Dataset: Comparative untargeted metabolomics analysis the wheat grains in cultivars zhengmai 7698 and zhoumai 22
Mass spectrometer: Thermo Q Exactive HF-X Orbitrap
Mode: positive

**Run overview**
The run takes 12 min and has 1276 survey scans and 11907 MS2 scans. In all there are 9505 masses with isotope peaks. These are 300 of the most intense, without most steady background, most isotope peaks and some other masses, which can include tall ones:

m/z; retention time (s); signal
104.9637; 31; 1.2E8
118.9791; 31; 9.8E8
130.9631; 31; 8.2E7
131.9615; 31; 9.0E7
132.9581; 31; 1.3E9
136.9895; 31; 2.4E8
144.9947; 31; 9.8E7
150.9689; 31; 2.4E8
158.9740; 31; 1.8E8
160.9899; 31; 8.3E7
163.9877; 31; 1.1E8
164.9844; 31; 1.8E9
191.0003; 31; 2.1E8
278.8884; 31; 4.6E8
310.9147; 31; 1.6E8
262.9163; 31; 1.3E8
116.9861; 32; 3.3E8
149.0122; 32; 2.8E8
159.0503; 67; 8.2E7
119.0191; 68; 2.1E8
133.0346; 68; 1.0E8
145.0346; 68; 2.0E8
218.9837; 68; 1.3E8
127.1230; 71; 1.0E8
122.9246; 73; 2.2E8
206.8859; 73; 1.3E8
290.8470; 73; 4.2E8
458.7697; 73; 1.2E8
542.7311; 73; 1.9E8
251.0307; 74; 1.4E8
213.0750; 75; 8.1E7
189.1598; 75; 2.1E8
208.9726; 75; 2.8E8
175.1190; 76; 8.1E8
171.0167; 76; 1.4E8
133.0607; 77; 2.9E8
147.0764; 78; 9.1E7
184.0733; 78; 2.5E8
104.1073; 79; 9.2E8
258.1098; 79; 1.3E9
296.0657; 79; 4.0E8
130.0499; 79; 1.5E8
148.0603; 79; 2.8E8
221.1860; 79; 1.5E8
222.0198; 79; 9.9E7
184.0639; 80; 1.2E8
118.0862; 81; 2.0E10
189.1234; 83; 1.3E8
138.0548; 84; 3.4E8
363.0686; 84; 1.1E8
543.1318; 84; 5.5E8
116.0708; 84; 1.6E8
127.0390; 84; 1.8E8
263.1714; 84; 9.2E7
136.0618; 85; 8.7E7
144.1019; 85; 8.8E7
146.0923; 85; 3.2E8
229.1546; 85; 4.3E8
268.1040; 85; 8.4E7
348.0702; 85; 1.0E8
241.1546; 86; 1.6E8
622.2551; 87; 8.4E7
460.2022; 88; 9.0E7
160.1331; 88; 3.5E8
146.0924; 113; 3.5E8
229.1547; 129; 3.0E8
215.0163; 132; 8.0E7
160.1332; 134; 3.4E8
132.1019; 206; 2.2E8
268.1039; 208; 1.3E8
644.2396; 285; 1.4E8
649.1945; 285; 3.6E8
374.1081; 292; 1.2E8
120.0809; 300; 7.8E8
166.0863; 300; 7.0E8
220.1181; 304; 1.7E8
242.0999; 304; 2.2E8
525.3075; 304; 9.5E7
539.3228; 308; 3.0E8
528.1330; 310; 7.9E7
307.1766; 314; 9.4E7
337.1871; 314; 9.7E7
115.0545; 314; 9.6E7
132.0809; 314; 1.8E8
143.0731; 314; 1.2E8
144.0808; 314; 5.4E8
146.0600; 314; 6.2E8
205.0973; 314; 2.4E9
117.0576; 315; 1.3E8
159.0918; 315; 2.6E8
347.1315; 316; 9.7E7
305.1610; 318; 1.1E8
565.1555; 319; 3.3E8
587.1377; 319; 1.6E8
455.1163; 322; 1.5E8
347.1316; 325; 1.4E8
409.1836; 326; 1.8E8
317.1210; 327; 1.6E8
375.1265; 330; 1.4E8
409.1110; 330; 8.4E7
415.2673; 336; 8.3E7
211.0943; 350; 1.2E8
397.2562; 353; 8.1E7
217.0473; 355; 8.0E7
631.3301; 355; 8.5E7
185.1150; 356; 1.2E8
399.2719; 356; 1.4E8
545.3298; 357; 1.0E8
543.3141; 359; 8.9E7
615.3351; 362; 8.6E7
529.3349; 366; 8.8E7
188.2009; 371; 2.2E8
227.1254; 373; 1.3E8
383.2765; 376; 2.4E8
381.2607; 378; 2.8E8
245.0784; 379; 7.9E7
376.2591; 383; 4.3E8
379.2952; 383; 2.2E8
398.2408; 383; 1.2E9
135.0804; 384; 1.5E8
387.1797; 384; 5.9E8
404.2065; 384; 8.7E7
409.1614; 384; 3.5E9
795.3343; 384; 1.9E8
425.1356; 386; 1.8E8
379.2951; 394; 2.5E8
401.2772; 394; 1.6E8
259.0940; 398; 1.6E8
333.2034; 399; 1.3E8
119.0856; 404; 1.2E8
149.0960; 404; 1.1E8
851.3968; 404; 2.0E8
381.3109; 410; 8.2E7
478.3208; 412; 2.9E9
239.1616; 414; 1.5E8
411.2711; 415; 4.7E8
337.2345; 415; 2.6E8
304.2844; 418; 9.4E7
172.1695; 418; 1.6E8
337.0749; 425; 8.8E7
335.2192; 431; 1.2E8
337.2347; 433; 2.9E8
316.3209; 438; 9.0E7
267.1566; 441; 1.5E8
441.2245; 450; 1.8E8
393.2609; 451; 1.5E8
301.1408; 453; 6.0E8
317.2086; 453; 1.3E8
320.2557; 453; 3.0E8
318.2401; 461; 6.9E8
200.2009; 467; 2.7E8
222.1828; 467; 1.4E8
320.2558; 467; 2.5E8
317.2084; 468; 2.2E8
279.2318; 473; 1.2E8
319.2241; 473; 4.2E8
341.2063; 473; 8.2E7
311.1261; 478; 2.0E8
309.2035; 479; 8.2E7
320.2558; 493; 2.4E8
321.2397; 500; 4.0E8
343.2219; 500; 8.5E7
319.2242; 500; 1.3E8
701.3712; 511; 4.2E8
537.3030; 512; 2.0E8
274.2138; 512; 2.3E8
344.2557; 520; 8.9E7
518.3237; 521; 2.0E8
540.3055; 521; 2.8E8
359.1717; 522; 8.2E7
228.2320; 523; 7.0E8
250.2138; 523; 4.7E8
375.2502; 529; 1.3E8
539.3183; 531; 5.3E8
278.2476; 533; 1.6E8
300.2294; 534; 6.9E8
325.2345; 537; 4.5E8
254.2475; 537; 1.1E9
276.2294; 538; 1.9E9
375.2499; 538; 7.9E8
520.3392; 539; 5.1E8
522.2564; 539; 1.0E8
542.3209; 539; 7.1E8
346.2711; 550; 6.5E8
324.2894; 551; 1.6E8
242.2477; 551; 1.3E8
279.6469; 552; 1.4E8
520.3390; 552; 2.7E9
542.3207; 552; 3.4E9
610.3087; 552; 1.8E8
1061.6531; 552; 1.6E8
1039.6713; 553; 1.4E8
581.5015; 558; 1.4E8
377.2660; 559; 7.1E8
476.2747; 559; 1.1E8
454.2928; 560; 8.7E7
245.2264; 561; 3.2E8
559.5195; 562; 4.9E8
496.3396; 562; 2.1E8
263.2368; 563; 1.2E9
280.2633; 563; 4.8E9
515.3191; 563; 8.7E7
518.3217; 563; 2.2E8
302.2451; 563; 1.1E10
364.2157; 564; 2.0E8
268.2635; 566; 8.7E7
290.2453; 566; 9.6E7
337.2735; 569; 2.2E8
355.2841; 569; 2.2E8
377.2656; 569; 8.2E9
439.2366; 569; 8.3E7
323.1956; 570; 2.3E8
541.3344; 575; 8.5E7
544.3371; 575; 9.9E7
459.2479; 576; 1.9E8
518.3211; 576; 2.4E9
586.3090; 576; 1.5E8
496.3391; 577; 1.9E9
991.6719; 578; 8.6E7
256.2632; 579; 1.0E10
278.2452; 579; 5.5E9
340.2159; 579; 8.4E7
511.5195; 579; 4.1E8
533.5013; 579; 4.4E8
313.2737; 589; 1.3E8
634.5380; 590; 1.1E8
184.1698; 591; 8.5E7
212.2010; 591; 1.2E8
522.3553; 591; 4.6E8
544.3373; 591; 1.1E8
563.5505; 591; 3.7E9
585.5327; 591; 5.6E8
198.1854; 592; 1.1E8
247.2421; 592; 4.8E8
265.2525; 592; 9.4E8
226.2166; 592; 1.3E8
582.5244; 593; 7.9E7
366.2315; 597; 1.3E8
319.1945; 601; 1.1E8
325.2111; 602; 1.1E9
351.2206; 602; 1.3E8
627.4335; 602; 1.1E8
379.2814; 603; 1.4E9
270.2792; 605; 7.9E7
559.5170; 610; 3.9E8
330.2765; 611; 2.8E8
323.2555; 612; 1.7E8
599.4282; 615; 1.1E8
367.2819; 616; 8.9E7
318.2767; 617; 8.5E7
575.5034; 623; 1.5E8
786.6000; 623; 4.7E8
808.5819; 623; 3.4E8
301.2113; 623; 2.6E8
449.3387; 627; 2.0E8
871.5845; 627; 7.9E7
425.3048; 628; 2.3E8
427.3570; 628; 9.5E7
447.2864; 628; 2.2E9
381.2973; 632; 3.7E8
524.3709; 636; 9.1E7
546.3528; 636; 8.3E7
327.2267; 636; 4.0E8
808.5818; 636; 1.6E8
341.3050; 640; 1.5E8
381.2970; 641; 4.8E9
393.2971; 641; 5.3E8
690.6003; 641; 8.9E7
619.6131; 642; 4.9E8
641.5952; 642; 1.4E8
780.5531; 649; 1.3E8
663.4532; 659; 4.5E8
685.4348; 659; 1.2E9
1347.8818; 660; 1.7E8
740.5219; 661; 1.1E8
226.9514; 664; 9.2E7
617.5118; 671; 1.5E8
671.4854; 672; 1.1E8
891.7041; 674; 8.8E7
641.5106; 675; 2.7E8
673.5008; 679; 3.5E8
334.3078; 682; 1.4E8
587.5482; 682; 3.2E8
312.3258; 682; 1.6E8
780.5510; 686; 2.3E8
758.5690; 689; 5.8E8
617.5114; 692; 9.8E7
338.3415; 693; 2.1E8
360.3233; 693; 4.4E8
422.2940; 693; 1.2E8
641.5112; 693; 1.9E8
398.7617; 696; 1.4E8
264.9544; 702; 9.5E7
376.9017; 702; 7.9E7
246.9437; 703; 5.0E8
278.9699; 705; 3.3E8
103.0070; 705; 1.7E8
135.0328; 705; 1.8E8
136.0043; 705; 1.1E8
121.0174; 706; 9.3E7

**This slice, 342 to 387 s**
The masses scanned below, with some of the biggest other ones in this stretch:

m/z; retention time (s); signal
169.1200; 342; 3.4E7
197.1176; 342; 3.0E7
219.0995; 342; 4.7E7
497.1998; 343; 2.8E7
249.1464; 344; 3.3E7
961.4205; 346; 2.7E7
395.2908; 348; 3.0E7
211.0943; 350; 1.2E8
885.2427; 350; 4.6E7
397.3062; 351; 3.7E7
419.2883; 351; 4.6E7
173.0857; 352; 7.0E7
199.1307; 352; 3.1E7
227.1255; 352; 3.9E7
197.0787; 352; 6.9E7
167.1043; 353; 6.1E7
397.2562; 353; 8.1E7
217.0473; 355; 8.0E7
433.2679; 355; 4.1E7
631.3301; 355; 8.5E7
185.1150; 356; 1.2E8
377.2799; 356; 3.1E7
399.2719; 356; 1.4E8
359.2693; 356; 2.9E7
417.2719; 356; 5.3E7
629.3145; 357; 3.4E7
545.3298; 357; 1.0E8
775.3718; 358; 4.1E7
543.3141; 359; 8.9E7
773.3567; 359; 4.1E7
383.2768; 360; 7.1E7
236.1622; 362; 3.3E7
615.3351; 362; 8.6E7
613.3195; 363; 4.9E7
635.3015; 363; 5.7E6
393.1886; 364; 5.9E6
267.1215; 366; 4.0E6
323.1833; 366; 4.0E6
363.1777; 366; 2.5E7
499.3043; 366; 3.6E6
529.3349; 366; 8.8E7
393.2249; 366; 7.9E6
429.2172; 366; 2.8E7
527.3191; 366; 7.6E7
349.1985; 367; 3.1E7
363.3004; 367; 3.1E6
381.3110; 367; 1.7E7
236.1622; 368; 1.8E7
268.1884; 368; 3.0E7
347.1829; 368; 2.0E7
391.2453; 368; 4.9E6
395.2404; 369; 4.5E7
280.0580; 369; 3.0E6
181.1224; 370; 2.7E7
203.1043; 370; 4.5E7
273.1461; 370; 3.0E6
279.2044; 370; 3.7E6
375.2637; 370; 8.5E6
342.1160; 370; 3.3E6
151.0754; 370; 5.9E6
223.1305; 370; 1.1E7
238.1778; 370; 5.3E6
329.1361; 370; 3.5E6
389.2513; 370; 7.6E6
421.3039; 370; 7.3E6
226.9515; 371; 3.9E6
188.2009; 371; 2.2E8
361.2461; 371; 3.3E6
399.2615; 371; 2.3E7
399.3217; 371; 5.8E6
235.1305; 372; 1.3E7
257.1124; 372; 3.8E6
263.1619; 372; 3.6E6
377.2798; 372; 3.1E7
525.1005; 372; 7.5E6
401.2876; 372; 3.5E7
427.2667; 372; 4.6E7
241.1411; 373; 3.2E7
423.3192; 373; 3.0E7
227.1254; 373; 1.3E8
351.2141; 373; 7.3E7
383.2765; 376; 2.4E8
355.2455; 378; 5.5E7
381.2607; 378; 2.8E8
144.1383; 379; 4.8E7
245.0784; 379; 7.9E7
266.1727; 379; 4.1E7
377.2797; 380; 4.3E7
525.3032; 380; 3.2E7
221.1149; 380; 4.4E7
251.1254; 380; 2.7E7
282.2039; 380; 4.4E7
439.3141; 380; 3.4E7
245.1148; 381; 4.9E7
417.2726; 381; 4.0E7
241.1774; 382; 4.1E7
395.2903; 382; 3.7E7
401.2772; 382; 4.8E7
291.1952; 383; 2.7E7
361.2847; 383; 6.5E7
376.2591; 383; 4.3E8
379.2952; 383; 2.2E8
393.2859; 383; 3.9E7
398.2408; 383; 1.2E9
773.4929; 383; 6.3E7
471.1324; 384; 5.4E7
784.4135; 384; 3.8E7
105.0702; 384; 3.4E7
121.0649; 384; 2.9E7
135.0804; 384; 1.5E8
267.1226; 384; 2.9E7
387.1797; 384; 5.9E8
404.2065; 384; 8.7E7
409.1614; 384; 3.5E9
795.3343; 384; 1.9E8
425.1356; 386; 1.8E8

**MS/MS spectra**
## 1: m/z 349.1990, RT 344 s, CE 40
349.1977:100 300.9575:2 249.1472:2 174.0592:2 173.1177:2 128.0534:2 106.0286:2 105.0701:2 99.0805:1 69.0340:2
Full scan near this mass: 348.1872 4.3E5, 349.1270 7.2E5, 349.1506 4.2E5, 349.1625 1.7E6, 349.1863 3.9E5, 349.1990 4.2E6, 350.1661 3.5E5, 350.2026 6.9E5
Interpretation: Tentative composition C18H30NaO5+. This scan alone may not settle the call. (p = 0.69).
Annotated peaks:
- m/z 69.0340 C4H5O+
- m/z 99.0805 C6H11O+
- m/z 105.0701 C8H9+
- m/z 173.1177 C9H17O3+
- m/z 249.1472 C13H22NaO3+
- m/z 349.1977 C18H30NaO5+ precursor

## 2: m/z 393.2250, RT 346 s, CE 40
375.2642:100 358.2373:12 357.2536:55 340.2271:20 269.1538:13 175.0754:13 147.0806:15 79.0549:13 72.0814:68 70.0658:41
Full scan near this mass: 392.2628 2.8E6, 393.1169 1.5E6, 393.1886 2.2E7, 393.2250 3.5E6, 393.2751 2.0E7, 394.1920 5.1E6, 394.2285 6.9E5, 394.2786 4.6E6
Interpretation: By mass alone: 79.0549 C6H7+, 72.0814 C4H10N+, 70.0658 C4H8N+. Often a marker: 70.0658 (proline immonium); isomers are possible. No formula scored well. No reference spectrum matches. The spectrum may be mixed.

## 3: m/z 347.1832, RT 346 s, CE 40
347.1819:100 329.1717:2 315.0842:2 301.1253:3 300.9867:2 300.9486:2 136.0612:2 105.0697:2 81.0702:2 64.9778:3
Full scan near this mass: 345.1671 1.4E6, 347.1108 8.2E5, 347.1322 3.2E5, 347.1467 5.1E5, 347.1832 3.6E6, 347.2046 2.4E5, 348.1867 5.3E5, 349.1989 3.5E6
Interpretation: Tentative composition C18H28NaO5+. This ion alone may not settle the call. (p = 0.78).
Annotated peaks:
- m/z 81.0702 C6H9+
- m/z 105.0697 C8H9+
- m/z 329.1717 C18H26NaO4+ loss of H2O
- m/z 347.1819 C18H28NaO5+ precursor

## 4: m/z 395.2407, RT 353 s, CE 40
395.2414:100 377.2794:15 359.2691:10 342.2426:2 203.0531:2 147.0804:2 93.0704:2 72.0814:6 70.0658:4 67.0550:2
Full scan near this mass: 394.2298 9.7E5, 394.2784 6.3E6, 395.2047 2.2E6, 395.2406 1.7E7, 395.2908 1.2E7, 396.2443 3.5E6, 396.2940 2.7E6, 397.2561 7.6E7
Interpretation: By mass alone: 93.0704 C7H9+, 72.0814 C4H10N+, 70.0658 C4H8N+, 67.0550 C5H7+. Often a marker: 70.0658 (proline immonium); isomers are possible. No formula scored well. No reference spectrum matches.

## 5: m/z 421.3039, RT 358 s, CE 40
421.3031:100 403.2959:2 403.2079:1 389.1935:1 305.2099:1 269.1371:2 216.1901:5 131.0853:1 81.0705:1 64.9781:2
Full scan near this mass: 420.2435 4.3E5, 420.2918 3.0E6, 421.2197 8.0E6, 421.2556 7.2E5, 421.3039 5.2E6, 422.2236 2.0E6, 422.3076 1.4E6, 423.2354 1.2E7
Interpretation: By mass alone: 131.0853 C10H11+, 81.0705 C6H9+. No formula scored well. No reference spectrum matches. The spectrum may be mixed.

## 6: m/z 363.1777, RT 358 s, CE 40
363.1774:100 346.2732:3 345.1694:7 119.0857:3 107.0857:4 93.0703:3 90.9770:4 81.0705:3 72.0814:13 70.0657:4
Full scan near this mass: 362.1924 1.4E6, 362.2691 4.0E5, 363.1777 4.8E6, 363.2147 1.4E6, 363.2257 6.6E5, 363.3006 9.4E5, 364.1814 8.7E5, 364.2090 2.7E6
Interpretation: By mass alone: 119.0857 C9H11+, 107.0857 C8H11+, 93.0703 C7H9+, 81.0705 C6H9+, 72.0814 C4H10N+, 70.0657 C4H8N+. Often a marker: 70.0657 (proline immonium); isomers are possible. No formula scored well. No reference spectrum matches.

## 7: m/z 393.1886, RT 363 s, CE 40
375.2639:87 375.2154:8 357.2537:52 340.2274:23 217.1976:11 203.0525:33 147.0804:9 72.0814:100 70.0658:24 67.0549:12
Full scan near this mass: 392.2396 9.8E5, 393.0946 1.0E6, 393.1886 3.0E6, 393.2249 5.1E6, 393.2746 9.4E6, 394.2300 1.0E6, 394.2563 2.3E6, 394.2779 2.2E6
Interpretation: By mass alone: 72.0814 C4H10N+, 70.0658 C4H8N+, 67.0549 C5H7+. Often a marker: 70.0658 (proline immonium); isomers are possible. No formula scored well. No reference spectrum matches. The spectrum may be mixed.

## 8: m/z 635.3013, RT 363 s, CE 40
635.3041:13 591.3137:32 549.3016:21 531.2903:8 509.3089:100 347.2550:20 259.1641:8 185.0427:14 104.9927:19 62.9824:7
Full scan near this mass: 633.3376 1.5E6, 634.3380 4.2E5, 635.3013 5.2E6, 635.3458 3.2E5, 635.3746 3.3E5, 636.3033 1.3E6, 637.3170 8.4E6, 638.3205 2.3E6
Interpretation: Mass differences fit CO2 to 591.3137, C3H2O3 to 549.3016. No formula scored well. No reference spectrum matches.

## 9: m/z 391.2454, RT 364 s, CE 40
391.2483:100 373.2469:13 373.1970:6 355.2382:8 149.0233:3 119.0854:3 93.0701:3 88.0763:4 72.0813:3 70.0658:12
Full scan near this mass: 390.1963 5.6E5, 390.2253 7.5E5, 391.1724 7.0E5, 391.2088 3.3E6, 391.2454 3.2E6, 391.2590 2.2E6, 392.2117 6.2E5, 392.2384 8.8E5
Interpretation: By mass alone: 119.0854 C9H11+, 93.0701 C7H9+, 88.0763 C4H10NO+, 72.0813 C4H10N+, 70.0658 C4H8N+. Often a marker: 70.0658 (proline immonium); isomers are possible. No formula scored well. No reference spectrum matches. The spectrum may be mixed.

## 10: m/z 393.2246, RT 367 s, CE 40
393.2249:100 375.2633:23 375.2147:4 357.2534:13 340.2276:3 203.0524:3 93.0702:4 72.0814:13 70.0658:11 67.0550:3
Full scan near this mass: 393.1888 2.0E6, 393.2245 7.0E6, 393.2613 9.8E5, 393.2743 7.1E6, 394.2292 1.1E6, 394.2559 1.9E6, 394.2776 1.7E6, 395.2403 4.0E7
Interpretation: By mass alone: 93.0702 C7H9+, 72.0814 C4H10N+, 70.0658 C4H8N+, 67.0550 C5H7+. Often a marker: 70.0658 (proline immonium); isomers are possible. No formula scored well. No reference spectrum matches. The spectrum may be mixed.

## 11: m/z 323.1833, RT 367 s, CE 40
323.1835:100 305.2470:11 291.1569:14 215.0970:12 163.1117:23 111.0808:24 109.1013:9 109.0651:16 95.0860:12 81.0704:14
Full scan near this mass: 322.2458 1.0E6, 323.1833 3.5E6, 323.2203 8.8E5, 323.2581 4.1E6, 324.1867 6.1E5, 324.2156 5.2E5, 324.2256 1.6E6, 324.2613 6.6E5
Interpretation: Tentative composition C16H28NaO5+. This ion alone may not settle the call. (p = 0.70) The spectrum may be mixed.
Annotated peaks:
- m/z 81.0704 C6H9+
- m/z 95.0860 C7H11+
- m/z 109.0651 C7H9O+
- m/z 109.1013 C8H13+
- m/z 111.0808 C7H11O+
- m/z 163.1117 C11H15O+
- m/z 291.1569 C15H24NaO4+ loss of CH4O
- m/z 323.1835 C16H28NaO5+ precursor

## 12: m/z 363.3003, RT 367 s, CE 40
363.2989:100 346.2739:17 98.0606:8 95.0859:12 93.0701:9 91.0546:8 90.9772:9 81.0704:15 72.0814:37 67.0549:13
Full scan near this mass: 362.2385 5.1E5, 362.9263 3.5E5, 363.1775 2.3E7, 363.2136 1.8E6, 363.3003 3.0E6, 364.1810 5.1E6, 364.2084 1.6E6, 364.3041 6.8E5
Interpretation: Tentative composition C22H39N2O2+. (p = 0.76) The spectrum may be mixed.
Annotated peaks:
- m/z 67.0549 C5H7+
- m/z 72.0814 C4H10N+
- m/z 81.0704 C6H9+
- m/z 91.0546 C7H7+
- m/z 93.0701 C7H9+
- m/z 95.0859 C7H11+
- m/z 98.0606 C5H8NO+
- m/z 346.2739 C22H36NO2+ loss of NH3
- m/z 363.2989 C22H39N2O2+ precursor

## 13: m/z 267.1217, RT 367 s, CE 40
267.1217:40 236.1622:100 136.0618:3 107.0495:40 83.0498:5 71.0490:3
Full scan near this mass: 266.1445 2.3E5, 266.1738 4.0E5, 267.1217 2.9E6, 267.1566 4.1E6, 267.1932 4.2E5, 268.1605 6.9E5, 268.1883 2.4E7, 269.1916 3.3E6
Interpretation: Composition C14H19O5+; not identified further. This scan alone may not settle the call. The spectrum may be mixed.

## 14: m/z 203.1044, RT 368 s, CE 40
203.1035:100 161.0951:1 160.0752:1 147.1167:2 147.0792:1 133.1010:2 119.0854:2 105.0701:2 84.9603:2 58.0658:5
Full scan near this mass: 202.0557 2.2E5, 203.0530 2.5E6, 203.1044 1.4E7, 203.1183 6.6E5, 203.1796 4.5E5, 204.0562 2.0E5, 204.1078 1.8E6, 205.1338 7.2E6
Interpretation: Composition C11H16NaO2+; not identified further. This ion alone may not settle the call. (p = 0.98).
Annotated peaks:
- m/z 105.0701 C8H9+ loss of C3H7NaO2
- m/z 119.0854 C9H11+ loss of C2H5NaO2
- m/z 133.1010 C10H13+ loss of CH3NaO2
- m/z 147.0792 C8H12NaO+ loss of C3H4O
- m/z 161.0951 C9H14NaO+ loss of C2H2O
- m/z 203.1035 C11H16NaO2+ precursor

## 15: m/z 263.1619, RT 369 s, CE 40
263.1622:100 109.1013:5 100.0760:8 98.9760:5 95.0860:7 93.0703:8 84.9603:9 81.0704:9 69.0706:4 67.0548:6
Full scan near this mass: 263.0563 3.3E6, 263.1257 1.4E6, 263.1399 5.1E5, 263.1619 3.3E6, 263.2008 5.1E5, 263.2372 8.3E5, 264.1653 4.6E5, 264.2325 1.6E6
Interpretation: Tentative composition C14H24NaO3+. (p = 0.81) The spectrum may be mixed.
Annotated peaks:
- m/z 67.0548 C5H7+
- m/z 69.0706 C5H9+
- m/z 81.0704 C6H9+
- m/z 93.0703 C7H9+
- m/z 95.0860 C7H11+
- m/z 109.1013 C8H13+
- m/z 263.1622 C14H24NaO3+ precursor

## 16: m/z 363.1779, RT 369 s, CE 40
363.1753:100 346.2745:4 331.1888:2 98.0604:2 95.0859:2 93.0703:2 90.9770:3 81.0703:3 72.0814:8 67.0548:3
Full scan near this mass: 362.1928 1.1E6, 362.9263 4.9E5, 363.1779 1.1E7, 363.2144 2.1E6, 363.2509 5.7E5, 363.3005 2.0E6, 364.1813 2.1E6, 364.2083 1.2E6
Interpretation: By mass alone: 98.0604 C5H8NO+, 95.0859 C7H11+, 93.0703 C7H9+, 81.0703 C6H9+, 72.0814 C4H10N+, 67.0548 C5H7+. No formula scored well. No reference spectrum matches.

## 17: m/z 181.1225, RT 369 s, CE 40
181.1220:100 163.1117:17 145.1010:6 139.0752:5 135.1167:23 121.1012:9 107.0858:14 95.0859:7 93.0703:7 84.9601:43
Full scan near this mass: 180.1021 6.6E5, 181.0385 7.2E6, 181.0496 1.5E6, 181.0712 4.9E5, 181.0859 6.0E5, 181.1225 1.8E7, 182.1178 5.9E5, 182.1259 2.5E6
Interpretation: Tentatively Dihydroactinidiolide, CC1(C)CCCC2(C)OC(=O)C=C12 (C11H16O2, [M+H]+). (p = 0.57).
Annotated peaks:
- m/z 93.0703 C7H9+ loss of C4H8O2
- m/z 95.0859 C7H11+ loss of C4H6O2
- m/z 107.0858 C8H11+ loss of C3H6O2
- m/z 121.1012 C9H13+ loss of C2H4O2
- m/z 135.1167 C10H15+ loss of CH2O2
- m/z 139.0752 C8H11O2+ loss of C3H6
- m/z 145.1010 C11H13+ loss of 2 H2O
- m/z 163.1117 C11H15O+ loss of H2O
- m/z 181.1220 C11H17O2+ precursor
Structure candidates for C11H16O2 [M+H]+, most likely first:
- Dihydroactinidiolide, CC1(C)CCCC2(C)OC(=O)C=C12 0.57
- 6,6,8-trimethyl-2-oxabicyclo[3.3.1]non-7-en-3-one, CC1=CC(C)(C)C2CC(=O)OC1C2 0.05
- CC1=C(C)C2(C)CC(=O)OC2(C)C1 0.03
- 2-(3,3-dimethyl-2-bicyclo[2.2.1]heptanylidene)acetic acid, CC1(C)C(=CC(=O)O)C2CCC1C2 0.03
- other 0.32

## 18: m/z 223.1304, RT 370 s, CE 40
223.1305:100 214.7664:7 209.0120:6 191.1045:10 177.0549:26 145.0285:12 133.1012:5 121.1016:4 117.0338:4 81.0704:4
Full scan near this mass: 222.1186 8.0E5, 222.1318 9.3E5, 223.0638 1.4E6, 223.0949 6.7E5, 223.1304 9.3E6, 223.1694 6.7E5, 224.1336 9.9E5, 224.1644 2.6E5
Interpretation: Tentative composition C11H20NaO3+. This ion alone may not settle the call.

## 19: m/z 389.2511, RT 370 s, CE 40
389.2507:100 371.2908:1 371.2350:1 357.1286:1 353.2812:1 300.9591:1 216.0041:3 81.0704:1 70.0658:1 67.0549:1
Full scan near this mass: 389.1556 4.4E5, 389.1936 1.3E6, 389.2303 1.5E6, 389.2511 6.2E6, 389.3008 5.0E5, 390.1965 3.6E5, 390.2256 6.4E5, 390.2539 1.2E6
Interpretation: By mass alone: 81.0704 C6H9+, 70.0658 C4H8N+, 67.0549 C5H7+. Often a marker: 70.0658 (proline immonium); isomers are possible. No formula scored well. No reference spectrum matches.

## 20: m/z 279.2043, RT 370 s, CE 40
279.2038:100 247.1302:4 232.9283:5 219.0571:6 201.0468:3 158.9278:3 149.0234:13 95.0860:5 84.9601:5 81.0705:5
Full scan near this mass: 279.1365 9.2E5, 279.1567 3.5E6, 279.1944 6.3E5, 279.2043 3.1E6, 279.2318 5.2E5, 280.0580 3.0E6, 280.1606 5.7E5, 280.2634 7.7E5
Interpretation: By mass alone: 95.0860 C7H11+, 81.0705 C6H9+. No formula scored well. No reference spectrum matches. The spectrum may be mixed.

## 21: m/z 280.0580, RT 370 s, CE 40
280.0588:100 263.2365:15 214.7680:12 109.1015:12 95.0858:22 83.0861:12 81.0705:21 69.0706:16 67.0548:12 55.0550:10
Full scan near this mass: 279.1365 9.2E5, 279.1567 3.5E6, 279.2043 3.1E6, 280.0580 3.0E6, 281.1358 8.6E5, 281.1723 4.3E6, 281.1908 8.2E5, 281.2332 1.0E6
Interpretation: By mass alone: 95.0858 C7H11+, 83.0861 C6H11+, 81.0705 C6H9+, 69.0706 C5H9+, 67.0548 C5H7+, 55.0550 C4H7+. No formula scored well. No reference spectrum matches.

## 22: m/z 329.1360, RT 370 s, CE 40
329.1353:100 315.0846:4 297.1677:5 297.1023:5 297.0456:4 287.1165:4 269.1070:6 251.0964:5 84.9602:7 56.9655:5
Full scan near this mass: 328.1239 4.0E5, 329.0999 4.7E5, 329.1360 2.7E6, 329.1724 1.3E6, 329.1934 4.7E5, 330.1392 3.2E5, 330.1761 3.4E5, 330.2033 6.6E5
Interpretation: Tentative composition C17H22NaO5+. This ion alone may not settle the call.

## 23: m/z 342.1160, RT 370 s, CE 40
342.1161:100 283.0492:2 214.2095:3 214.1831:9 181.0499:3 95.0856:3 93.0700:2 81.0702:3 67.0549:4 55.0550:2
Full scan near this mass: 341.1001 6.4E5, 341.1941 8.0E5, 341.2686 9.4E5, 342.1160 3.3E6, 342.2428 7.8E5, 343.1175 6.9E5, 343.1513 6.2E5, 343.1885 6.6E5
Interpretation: By mass alone: 95.0856 C7H11+, 93.0700 C7H9+, 81.0702 C6H9+, 67.0549 C5H7+, 55.0550 C4H7+. No formula scored well. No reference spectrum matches.

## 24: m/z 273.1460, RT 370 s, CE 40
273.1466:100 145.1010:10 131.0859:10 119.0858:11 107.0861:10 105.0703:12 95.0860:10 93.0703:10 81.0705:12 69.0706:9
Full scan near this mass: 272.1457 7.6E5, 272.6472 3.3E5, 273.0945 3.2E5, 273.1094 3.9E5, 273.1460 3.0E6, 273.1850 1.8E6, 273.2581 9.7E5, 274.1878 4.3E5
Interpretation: C15H22NaO3+; most likely C15H22O3 as [M+Na]+. No structure assigned. (p = 0.90) The spectrum may be mixed.
Annotated peaks:
- m/z 69.0706 C5H9+
- m/z 81.0705 C6H9+
- m/z 93.0703 C7H9+
- m/z 95.0860 C7H11+
- m/z 105.0703 C8H9+
- m/z 107.0861 C8H11+
- m/z 119.0858 C9H11+
- m/z 131.0859 C10H11+
- m/z 145.1010 C11H13+
- m/z 273.1466 C15H22NaO3+ precursor

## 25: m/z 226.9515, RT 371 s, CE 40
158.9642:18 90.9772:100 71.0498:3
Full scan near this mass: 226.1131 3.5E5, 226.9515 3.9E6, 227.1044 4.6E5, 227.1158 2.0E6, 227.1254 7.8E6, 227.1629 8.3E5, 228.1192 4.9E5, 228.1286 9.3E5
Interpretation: Reads as salt cluster ion. (p = 0.97) The spectrum may be mixed.

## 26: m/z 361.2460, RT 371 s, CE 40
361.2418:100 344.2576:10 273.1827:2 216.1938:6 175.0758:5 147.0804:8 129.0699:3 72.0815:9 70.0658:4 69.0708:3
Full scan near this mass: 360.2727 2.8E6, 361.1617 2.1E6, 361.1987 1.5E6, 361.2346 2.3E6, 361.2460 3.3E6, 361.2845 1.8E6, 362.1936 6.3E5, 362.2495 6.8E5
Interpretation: By mass alone: 129.0699 C10H9+, 72.0815 C4H10N+, 70.0658 C4H8N+, 69.0708 C5H9+. Often a marker: 70.0658 (proline immonium); isomers are possible. No formula scored well. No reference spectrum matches. The spectrum may be mixed.

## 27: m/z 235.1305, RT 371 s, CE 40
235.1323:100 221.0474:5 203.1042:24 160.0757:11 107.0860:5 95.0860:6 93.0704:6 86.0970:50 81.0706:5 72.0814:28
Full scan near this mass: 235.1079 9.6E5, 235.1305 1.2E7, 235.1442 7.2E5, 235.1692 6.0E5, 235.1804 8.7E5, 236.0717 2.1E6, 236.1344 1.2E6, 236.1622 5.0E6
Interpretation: Mass differences fit CH4O to 203.1042. By mass alone: 107.0860 C8H11+, 95.0860 C7H11+, 93.0704 C7H9+, 86.0970 C5H12N+, 81.0706 C6H9+, 72.0814 C4H10N+. Often a marker: 86.0970 (leucine or isoleucine immonium); isomers are possible. No formula scored well. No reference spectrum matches.

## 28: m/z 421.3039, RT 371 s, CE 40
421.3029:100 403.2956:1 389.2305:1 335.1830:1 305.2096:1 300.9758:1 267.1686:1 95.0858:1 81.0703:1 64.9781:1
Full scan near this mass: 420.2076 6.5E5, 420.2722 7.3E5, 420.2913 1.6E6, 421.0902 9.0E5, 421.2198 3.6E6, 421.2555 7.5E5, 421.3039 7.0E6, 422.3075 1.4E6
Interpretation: Tentative composition C22H42N2NaO4+. This ion alone may not settle the call. (p = 0.78).
Annotated peaks:
- m/z 81.0703 C6H9+
- m/z 95.0858 C7H11+
- m/z 267.1686 C12H24N2NaO3+
- m/z 305.2096 C17H30NaO3+
- m/z 403.2956 C22H40N2NaO3+ loss of H2O
- m/z 421.3029 C22H42N2NaO4+ precursor

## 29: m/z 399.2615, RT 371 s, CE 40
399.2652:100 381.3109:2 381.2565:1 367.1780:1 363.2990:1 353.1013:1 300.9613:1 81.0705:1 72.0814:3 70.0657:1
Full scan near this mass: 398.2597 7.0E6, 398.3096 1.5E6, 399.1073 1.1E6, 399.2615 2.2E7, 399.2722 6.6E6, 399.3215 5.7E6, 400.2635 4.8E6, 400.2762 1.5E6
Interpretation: Composition C22H36N2NaO3+; not identified further. This ion alone may not settle the call.

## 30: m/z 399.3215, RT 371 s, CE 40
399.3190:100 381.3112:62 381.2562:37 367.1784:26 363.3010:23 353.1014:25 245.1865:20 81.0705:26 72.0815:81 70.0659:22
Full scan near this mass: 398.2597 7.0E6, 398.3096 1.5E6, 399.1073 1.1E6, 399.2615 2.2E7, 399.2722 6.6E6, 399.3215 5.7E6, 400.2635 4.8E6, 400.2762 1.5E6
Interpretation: Tentative composition C22H43N2O4+. (p = 0.80) The spectrum may be mixed.
Annotated peaks:
- m/z 70.0659 C4H8N+
- m/z 72.0815 C4H10N+
- m/z 81.0705 C6H9+
- m/z 245.1865 C12H25N2O3+
- m/z 363.3010 C22H39N2O2+ loss of 2 H2O
- m/z 381.3112 C22H41N2O3+ loss of H2O
- m/z 399.3190 C22H43N2O4+ precursor

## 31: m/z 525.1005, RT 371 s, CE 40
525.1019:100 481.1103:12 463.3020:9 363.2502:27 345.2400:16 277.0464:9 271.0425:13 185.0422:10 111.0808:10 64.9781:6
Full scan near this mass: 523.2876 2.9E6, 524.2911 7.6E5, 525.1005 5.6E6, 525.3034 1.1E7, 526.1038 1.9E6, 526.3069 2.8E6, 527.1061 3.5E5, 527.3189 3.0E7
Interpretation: C24H22NaO12+; most likely C24H22O12 as [M+Na]+. No structure assigned. The spectrum may be mixed.

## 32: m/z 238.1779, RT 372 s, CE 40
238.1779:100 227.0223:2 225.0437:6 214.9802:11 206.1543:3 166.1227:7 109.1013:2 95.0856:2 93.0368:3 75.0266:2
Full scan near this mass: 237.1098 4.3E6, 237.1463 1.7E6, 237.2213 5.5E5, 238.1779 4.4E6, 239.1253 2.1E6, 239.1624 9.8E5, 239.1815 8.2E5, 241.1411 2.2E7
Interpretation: No formula scored well. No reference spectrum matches.

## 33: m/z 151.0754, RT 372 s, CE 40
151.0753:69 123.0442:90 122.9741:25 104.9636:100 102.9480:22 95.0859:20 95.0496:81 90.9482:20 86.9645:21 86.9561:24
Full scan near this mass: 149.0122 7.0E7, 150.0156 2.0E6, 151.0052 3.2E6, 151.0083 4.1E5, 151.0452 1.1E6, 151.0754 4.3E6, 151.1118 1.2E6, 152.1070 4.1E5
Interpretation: C9H11O2+; most likely C9H10O2 as [M+H]+. No structure assigned. Some main peaks are unassigned, so the spectrum may be mixed. The spectrum may be mixed.

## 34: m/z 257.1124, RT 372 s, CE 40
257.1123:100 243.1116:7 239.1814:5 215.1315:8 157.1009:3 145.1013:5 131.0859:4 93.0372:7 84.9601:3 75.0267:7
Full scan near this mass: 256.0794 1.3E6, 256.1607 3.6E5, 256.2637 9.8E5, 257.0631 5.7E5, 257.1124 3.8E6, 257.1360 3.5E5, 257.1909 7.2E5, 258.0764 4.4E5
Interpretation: By mass alone: 157.1009 C12H13+, 145.1013 C11H13+, 131.0859 C10H11+. No formula scored well. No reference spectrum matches.

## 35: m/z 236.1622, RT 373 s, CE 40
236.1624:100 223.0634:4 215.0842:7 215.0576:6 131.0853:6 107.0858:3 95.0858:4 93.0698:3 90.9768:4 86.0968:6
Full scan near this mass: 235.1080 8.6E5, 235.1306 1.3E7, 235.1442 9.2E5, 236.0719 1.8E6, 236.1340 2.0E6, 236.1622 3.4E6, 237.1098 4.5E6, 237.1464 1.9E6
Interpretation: By mass alone: 95.0858 C7H11+, 86.0968 C5H12N+. Often a marker: 86.0968 (leucine or isoleucine immonium); isomers are possible. No formula scored well. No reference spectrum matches. The spectrum may be mixed.

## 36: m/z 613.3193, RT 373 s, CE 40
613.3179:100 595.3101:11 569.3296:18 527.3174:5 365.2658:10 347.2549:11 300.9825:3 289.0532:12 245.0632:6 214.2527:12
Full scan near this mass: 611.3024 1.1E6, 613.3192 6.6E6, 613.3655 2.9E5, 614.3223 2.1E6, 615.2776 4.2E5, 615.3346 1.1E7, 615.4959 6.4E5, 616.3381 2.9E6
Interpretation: C29H50NaO12+; most likely C29H50O12 as [M+Na]+. No structure assigned. (p = 0.78).
Annotated peaks:
- m/z 245.0632 C8H14NaO7+
- m/z 289.0532 C9H14NaO9+
- m/z 365.2658 C20H38NaO4+
- m/z 569.3296 C28H50NaO10+ loss of CO2
- m/z 595.3101 C29H48NaO11+ loss of H2O
- m/z 613.3179 C29H50NaO12+ precursor

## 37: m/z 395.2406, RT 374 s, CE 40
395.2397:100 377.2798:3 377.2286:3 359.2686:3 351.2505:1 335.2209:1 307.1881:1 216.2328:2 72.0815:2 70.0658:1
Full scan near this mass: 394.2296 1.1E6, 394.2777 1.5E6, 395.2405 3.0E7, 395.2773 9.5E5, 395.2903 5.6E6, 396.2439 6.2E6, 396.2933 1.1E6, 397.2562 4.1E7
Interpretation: Mass differences fit CO2 to 351.2505, C2H4O2 to 335.2209. By mass alone: 72.0815 C4H10N+, 70.0658 C4H8N+. Often a marker: 70.0658 (proline immonium); isomers are possible. No formula scored well. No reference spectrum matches.

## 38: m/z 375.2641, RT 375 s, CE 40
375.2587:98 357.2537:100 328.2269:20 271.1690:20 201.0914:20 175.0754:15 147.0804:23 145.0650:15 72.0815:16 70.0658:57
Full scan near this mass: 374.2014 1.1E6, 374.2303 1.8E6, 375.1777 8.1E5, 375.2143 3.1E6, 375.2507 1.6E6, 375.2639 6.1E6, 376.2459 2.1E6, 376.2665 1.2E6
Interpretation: Mass differences fit H2O to 357.2537. Candidate ion formulas, none certain: C22H35N2O3+, score 0.97. The first would be C22H34N2O3 as [M+H]+. If C22H35N2O3+: fragment formulas: 357.2537 C22H33N2O2+, 328.2269 C21H30NO2+, 271.1690 C18H23O2+, 201.0914 C13H13O2+, 175.0754 C11H11O2+, 147.0804 C10H11O+, 145.0650 C10H9O+, 72.0815 C4H10N+, 70.0658 C4H8N+. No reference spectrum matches. The spectrum may be mixed.

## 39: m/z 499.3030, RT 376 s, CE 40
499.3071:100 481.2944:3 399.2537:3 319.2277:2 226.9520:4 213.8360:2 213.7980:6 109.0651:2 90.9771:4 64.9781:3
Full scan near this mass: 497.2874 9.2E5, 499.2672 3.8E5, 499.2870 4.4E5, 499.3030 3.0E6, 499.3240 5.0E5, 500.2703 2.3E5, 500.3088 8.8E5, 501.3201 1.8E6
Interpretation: Mass differences fit H2O to 481.2944. By mass alone: 109.0651 C7H9O+. No formula scored well. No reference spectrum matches.

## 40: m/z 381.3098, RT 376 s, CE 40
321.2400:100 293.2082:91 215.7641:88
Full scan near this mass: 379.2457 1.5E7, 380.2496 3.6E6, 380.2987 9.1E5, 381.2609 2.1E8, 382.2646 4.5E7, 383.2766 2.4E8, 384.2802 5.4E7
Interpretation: Composition C22H41N2O3+; not identified further. This scan alone may not settle the call. The spectrum may be mixed.

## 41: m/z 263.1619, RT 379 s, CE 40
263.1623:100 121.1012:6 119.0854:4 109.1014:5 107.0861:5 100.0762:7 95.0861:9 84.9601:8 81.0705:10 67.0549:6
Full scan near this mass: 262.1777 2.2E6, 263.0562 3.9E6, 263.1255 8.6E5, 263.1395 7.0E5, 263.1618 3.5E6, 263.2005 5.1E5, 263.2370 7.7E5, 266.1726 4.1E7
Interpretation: Tentative composition C14H24NaO3+. (p = 0.81) The spectrum may be mixed.
Annotated peaks:
- m/z 67.0549 C5H7+
- m/z 81.0705 C6H9+
- m/z 95.0861 C7H11+
- m/z 107.0861 C8H11+
- m/z 109.1014 C8H13+
- m/z 119.0854 C9H11+
- m/z 121.1012 C9H13+
- m/z 263.1623 C14H24NaO3+ precursor

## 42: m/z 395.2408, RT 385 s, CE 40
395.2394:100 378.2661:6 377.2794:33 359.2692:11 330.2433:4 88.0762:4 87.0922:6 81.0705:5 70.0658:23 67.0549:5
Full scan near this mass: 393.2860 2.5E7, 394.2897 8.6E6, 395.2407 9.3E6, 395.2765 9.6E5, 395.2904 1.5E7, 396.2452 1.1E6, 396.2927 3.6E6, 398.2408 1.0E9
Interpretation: By mass alone: 88.0762 C4H10NO+, 87.0922 C4H11N2+, 81.0705 C6H9+, 70.0658 C4H8N+, 67.0549 C5H7+. Often a marker: 70.0658 (proline immonium); isomers are possible. No formula scored well. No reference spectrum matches. The spectrum may be mixed.

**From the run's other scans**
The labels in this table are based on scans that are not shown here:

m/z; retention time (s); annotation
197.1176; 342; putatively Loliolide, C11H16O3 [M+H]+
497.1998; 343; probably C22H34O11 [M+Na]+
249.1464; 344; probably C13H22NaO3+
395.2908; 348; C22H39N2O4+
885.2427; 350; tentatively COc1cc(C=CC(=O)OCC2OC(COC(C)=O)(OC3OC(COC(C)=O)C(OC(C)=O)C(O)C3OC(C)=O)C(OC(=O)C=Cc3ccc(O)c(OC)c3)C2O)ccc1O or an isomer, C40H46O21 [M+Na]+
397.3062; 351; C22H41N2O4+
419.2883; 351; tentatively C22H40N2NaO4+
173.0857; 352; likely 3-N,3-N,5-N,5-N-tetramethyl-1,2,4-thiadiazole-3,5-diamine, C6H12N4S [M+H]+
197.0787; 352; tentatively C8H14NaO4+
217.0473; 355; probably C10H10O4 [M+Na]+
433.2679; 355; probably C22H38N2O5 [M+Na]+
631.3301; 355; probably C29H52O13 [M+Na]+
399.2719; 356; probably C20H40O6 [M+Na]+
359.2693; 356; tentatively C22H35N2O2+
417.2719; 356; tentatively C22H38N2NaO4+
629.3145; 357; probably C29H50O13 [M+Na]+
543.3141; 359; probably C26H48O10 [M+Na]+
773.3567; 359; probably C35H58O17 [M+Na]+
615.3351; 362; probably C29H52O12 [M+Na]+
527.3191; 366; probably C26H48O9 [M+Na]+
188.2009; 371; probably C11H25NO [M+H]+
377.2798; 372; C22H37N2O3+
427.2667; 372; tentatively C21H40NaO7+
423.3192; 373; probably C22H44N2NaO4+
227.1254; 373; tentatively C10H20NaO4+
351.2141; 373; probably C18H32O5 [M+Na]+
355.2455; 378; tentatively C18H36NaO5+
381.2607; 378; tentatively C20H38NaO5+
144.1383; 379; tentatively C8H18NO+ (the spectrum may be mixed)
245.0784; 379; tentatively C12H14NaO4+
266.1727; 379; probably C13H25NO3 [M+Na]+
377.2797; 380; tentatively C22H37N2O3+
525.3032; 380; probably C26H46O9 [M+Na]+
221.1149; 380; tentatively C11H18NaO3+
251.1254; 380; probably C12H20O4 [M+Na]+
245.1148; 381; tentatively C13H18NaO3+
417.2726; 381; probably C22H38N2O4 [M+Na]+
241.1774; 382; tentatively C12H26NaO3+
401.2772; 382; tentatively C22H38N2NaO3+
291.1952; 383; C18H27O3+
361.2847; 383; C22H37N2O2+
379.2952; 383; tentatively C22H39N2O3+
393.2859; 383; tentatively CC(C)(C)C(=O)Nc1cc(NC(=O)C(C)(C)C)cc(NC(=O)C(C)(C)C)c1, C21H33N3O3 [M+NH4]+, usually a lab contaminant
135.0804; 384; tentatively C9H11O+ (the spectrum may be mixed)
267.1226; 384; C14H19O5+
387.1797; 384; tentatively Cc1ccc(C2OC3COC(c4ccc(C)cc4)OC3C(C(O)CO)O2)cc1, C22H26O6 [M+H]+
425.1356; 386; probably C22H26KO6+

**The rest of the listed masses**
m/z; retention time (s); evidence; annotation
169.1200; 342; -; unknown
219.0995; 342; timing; probably [M+Na]+ of the molecule that gives 197.1176 (putatively Loliolide)
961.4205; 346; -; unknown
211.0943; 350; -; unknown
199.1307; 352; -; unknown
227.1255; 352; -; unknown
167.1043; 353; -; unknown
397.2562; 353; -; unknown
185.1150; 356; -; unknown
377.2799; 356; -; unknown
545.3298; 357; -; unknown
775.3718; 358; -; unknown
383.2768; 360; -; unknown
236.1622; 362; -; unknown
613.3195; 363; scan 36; probably C29H50O12 [M+Na]+
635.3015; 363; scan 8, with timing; probably [M+2Na-H]+ of the molecule that gives 613.3195 (C29H50O12)
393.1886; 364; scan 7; unknown
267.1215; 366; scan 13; probably C14H19O5+ (the spectrum may be mixed)
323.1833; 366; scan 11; tentatively C16H28NaO5+ (the spectrum may be mixed)
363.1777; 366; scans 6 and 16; unknown
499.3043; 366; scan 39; unknown
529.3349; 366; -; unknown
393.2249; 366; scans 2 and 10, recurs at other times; unknown (perhaps background, or a peak's tail)
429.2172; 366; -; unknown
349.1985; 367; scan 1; tentatively C18H30NaO5+
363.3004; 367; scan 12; tentatively C22H39N2O2+ (the spectrum may be mixed)
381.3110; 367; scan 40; probably C22H41N2O3+ (the spectrum may be mixed)
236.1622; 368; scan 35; unknown
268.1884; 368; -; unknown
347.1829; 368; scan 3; tentatively C18H28NaO5+
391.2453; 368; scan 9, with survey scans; probably an isotope peak of 389.2513
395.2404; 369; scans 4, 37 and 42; unknown
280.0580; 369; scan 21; unknown
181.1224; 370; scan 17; tentatively Dihydroactinidiolide, C11H16O2 [M+H]+
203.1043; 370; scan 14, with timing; probably [M+Na]+ of the molecule that gives 181.1224 (tentatively Dihydroactinidiolide)
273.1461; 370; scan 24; probably C15H22O3 [M+Na]+ (the spectrum may be mixed)
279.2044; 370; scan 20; unknown
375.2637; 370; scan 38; unknown
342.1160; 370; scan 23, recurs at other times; unknown (perhaps background, or a peak's tail)
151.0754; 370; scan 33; probably C9H10O2 [M+H]+ (the spectrum may be mixed)
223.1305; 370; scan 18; tentatively C11H20NaO3+
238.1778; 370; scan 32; unknown
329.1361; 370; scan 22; tentatively C17H22NaO5+
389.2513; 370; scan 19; unknown
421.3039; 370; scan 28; tentatively C22H42N2NaO4+
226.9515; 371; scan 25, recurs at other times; probably a salt cluster ion (perhaps background, or a peak's tail)
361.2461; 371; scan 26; unknown
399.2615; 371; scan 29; probably C22H36N2NaO3+
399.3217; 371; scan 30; tentatively C22H43N2O4+ (the spectrum may be mixed)
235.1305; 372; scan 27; unknown
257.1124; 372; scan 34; unknown
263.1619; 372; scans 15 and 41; tentatively C14H24NaO3+ (the spectrum may be mixed)
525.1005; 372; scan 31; probably C24H22O12 [M+Na]+ (the spectrum may be mixed)
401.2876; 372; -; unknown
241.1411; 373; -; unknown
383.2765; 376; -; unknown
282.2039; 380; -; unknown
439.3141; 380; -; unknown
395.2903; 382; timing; probably [M+H]+ of the molecule that gives 417.2726 (C22H38N2O4)
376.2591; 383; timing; probably [M+H]+ of the molecule that gives 393.2859 (C21H33N3O3), usually a lab contaminant
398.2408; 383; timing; probably [M+Na]+ of the molecule that gives 393.2859 (C21H33N3O3), usually a lab contaminant
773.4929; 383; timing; probably [2M+Na]+ of the molecule that gives 393.2859 (C21H33N3O3), usually a lab contaminant
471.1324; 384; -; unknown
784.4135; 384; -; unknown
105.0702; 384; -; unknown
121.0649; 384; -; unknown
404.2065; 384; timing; probably [M+NH4]+ of the molecule that gives 387.1797 (C22H26O6)
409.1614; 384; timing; probably [M+Na]+ of the molecule that gives 387.1797 (C22H26O6)
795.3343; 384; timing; probably [2M+Na]+ of the molecule that gives 387.1797 (C22H26O6)

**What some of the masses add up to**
- At 342 s, 2 masses probably come from one molecule, putatively Loliolide (C11H16O3): 197.1176 [M+H]+ and 219.0995 [M+Na]+.
- At 363 s, 2 masses probably come from one molecule, C29H50O12: 613.3195 [M+Na]+ and 635.3015 [M+2Na-H]+.
- At 370 s, 2 masses probably come from one molecule, tentatively Dihydroactinidiolide (C11H16O2): 181.1224 [M+H]+ and 203.1043 [M+Na]+.
- At 381 s, 2 masses probably come from one molecule, C22H38N2O4: 417.2726 [M+Na]+ and 395.2903 [M+H]+.
- At 383 s, 4 masses probably come from one molecule, tentatively CC(C)(C)C(=O)Nc1cc(NC(=O)C(C)(C)C)cc(NC(=O)C(C)(C)C)c1 (C21H33N3O3), usually a lab contaminant: 393.2859 [M+NH4]+, 376.2591 [M+H]+, 398.2408 [M+Na]+ and 773.4929 [2M+Na]+.
- At 384 s, 4 masses probably come from one molecule, tentatively Cc1ccc(C2OC3COC(c4ccc(C)cc4)OC3C(C(O)CO)O2)cc1 (C22H26O6): 387.1797 [M+H]+, 409.1614 [M+Na]+, 404.2065 [M+NH4]+ and 795.3343 [2M+Na]+.